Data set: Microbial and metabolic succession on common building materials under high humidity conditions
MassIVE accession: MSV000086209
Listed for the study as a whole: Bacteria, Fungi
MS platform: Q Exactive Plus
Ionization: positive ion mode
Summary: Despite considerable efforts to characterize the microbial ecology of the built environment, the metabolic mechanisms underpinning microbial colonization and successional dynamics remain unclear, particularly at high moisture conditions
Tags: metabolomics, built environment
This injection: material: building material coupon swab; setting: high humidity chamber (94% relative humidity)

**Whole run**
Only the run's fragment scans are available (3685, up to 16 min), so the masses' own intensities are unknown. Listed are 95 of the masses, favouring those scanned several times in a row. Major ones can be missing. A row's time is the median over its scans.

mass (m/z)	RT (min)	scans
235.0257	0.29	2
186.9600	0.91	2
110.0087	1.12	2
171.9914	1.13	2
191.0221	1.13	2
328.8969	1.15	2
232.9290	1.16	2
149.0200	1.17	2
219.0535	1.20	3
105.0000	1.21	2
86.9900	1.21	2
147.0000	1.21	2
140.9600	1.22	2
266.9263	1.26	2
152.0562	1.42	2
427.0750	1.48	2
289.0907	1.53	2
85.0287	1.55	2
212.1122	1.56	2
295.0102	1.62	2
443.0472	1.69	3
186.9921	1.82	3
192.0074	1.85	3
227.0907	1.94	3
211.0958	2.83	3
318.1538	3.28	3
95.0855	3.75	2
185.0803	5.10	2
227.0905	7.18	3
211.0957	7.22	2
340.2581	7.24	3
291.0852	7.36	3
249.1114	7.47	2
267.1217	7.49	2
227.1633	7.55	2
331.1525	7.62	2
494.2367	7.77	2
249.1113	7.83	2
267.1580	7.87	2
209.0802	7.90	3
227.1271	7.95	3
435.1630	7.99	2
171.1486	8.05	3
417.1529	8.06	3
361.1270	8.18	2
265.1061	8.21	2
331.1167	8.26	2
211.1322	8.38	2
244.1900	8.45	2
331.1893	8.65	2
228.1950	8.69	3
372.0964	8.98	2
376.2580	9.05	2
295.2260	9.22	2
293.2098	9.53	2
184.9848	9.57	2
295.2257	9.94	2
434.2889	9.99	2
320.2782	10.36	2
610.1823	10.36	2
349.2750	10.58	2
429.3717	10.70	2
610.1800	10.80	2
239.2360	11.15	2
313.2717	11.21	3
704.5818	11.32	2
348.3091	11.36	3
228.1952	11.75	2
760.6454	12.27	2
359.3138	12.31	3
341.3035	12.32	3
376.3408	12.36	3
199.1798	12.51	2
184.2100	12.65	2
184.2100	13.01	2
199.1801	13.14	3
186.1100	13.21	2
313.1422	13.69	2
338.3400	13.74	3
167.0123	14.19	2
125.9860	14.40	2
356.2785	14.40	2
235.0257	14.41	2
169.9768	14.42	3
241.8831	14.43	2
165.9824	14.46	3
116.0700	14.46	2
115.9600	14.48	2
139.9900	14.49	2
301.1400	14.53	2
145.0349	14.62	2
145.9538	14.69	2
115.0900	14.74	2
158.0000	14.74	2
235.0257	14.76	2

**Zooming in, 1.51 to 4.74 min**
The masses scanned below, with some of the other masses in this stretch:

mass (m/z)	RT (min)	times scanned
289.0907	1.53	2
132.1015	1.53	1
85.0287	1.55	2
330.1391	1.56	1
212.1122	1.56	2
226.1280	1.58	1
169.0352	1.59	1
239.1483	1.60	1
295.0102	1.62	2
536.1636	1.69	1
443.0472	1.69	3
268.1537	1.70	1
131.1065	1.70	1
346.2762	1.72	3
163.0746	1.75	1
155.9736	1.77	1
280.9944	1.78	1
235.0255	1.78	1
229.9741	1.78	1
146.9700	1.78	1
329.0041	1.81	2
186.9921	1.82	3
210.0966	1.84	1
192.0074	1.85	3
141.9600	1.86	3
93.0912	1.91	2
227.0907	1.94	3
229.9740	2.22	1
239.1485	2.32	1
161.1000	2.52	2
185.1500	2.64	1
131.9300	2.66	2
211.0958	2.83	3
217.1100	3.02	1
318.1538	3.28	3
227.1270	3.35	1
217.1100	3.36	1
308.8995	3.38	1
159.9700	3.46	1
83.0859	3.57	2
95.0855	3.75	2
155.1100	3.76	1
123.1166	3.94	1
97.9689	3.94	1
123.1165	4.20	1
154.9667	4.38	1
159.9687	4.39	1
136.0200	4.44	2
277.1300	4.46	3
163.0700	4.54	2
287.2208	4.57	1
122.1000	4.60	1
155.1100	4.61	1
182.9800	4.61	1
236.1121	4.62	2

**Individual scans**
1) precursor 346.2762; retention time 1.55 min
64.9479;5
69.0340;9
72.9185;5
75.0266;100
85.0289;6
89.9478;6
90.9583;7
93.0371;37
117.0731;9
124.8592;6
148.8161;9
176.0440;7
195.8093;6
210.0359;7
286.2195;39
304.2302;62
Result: Losses from the precursor: C3H6 to 304.2302. By mass alone: 85.0289 C4H5O2+, 69.0340 C4H5O+. Ranked ion formulas (unconfirmed): C19H40NO2S+, score 0.14.

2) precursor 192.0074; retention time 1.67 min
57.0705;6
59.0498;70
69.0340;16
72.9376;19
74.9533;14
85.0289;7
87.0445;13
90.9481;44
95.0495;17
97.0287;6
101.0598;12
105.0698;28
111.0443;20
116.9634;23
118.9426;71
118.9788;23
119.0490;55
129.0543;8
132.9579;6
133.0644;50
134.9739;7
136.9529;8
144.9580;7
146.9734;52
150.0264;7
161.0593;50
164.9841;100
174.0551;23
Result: Reads as inorganic or metal-containing ion. Estimated probability 0.80.

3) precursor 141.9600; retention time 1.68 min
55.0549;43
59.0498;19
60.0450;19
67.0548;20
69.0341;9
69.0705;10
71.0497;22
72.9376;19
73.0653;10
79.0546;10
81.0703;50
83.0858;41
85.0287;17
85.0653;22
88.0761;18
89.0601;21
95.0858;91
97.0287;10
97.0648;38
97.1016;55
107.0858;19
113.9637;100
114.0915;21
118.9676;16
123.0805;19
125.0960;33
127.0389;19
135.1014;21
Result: Unknown.

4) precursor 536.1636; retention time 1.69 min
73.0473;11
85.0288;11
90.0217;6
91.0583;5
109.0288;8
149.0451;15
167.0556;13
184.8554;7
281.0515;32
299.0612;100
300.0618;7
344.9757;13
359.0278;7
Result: By mass alone: 109.0288 C6H5O2+, 85.0288 C4H5O2+.

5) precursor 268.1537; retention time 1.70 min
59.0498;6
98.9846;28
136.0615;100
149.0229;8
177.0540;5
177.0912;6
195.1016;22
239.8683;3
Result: Best ion formula, uncertain: C14H22NO4+. A better scan would help confirm this.

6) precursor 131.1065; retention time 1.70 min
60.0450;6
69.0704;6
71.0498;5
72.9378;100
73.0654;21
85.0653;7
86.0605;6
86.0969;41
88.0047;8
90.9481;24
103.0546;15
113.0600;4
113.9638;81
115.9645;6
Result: By mass alone: 86.0969 C5H12N+, 86.0605 C4H8NO+, 85.0653 C5H9O+, 73.0654 C4H9O+, 69.0704 C5H9+, 60.0450 C2H6NO+. Commonly read as 86.0969 (leucine or isoleucine immonium), though other structures fit.

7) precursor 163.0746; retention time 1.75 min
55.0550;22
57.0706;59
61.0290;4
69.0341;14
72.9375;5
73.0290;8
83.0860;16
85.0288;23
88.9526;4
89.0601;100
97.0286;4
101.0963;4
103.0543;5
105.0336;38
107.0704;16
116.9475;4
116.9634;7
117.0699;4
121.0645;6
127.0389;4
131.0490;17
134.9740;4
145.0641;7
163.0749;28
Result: Composition C10H11O2+; not identified further.

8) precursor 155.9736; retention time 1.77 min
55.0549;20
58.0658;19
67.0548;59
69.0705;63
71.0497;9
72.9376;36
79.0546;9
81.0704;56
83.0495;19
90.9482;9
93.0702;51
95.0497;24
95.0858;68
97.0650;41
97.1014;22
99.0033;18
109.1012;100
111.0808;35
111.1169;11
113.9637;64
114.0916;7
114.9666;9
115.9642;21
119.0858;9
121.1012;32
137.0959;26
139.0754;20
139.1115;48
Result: Losses from the precursor: C2H2O to 113.9637.

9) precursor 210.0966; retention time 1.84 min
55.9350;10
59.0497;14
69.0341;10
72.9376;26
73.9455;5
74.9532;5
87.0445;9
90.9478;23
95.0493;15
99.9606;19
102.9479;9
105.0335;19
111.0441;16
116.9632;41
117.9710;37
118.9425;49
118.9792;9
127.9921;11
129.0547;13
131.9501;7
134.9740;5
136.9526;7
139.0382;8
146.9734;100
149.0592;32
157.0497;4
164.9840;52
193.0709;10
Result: Likely formula C7H12O6 ([M+NH4]+, ion C7H16NO6+). Much of the strong signal is not assigned to this ion.

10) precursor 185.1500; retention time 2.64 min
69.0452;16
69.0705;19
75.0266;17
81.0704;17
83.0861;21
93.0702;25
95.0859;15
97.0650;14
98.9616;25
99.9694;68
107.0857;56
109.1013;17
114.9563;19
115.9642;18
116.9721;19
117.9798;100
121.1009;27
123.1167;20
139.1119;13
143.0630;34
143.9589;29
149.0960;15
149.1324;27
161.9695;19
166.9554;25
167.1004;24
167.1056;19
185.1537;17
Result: No annotation.

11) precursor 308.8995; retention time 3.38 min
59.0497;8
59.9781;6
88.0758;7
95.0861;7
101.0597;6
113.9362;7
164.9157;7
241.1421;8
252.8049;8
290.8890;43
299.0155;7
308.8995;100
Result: Losses from the precursor: H2O to 290.8890. By mass alone: 95.0861 C7H11+, 88.0758 C4H10NO+, 59.0497 C3H7O+.

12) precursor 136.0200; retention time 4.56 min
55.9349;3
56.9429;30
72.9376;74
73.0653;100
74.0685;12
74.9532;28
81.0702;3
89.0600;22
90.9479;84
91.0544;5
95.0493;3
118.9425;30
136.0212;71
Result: Unassigned.

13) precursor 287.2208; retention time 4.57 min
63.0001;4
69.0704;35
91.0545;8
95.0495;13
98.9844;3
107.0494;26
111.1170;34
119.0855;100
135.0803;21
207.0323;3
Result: [M+H]+ of C16H30O4, probably 2,2,4-Trimethyl-1,3-pentadienol diisobutyrate, CC(C)C(=O)OCC(C)(C)C(OC(=O)C(C)C)C(C)C. Estimated probability 0.81.
Ranked candidates for C16H30O4 [M+H]+: 2,2,4-Trimethyl-1,3-pentadienol diisobutyrate, CC(C)C(=O)OCC(C)(C)C(OC(=O)C(C)C)C(C)C 81%; none of these 19%
Annotated peaks: 69.0704: C5H9+; 91.0545: C7H7+; 95.0495: C6H7O+; 107.0494: C7H7O+; 111.1170: C8H15+; 119.0855: C9H11+; 135.0803: C9H11O+

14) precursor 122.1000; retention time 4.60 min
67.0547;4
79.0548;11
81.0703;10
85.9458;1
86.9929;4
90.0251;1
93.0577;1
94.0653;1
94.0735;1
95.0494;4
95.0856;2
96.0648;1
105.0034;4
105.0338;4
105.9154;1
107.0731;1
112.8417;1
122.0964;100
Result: No annotation.

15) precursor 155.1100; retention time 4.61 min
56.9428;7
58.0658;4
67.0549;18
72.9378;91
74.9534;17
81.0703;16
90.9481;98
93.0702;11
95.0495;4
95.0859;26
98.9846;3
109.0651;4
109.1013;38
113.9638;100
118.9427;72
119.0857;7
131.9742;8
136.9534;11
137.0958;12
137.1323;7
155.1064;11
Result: Unassigned.

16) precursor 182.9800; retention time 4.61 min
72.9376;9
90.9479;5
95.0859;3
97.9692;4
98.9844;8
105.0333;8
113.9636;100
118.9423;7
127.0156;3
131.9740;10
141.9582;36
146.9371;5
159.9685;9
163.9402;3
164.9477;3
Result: Reads as inorganic or metal-containing ion. Estimated probability 0.80.

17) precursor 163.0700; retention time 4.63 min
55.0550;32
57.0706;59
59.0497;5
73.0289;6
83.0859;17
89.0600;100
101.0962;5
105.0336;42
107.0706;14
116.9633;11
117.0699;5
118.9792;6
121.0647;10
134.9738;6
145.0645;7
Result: By mass alone: 107.0706 C4H11O3+, 89.0600 C4H9O2+, 73.0289 C3H5O2+. Commonly read as 89.0600 (polyethylene glycol unit), though other structures fit.

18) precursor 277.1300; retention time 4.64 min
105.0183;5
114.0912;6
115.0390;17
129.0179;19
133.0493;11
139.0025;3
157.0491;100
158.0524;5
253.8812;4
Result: By mass alone: 115.0390 C5H7O3+, 105.0183 C3H5O4+.

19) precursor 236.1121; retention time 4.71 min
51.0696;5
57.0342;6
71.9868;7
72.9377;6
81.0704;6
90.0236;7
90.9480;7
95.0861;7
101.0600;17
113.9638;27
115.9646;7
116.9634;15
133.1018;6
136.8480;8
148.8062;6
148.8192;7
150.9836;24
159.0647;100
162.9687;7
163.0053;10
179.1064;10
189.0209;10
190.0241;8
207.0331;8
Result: Tentatively triacetin, CC(=O)OCC(COC(C)=O)OC(C)=O (C9H14O6, [M+NH4]+). Estimated probability 0.55.
Ranked candidates for C9H14O6 [M+NH4]+: triacetin, CC(=O)OCC(COC(C)=O)OC(C)=O 55%; 1,1-diacetyloxypropan-2-yl acetate, CC(=O)OC(C)C(OC(C)=O)OC(C)=O 8%; none of these 37%
Annotated peaks: 57.0342: C3H5O+; 81.0704: C6H9+; 95.0861: C7H11+; 101.0600: C5H9O2+; 159.0647: C7H11O4+

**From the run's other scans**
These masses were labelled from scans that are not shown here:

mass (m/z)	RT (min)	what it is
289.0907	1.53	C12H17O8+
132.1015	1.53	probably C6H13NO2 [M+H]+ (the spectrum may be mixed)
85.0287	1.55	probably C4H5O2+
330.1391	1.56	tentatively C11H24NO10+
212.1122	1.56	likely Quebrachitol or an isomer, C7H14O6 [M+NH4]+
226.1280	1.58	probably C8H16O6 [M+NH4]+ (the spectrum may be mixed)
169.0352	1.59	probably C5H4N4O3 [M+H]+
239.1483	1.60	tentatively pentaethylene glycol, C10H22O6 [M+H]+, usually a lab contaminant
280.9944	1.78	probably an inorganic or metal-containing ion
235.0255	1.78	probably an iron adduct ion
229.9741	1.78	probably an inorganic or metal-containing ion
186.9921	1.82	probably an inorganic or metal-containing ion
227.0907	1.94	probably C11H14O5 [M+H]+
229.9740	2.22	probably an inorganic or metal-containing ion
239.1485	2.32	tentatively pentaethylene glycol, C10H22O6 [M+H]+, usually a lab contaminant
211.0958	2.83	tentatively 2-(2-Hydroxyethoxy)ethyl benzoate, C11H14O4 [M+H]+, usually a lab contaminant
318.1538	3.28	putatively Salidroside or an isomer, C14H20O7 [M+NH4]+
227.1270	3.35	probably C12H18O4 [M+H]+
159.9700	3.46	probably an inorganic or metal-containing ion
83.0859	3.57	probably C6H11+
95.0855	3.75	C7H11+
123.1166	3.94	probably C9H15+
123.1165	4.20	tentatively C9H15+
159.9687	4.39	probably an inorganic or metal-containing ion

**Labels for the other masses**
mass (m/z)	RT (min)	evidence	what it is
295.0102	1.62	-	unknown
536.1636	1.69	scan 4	unknown
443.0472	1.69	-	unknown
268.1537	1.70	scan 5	tentatively C14H22NO4+
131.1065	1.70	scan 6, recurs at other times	unknown (perhaps background, or a peak's tail)
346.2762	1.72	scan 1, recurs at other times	unknown (perhaps background, or a peak's tail)
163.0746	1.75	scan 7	probably C10H11O2+
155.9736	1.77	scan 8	unknown
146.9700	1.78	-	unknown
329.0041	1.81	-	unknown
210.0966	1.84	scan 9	probably C7H12O6 [M+NH4]+ (the spectrum may be mixed)
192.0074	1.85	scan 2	probably an inorganic or metal-containing ion
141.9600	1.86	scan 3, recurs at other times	unknown (perhaps background, or a peak's tail)
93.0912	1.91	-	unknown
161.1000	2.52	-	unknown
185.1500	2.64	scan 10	unknown
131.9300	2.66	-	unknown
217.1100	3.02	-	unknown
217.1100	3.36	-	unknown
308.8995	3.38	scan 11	unknown
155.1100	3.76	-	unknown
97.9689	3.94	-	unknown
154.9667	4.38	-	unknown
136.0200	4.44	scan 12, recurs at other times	unknown (perhaps background, or a peak's tail)
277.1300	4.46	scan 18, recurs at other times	unknown (perhaps background, or a peak's tail)
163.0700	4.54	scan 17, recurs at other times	unknown (perhaps background, or a peak's tail)
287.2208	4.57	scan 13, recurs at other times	likely 2,2,4-Trimethyl-1,3-pentadienol diisobutyrate, C16H30O4 [M+H]+, usually a lab contaminant (perhaps background, or a peak's tail)
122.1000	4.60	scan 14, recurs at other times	unknown (perhaps background, or a peak's tail)
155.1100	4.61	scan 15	unknown
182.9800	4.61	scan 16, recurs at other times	probably an inorganic or metal-containing ion (perhaps background, or a peak's tail)
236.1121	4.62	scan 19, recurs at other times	tentatively triacetin, C9H14O6 [M+NH4]+ (perhaps background, or a peak's tail)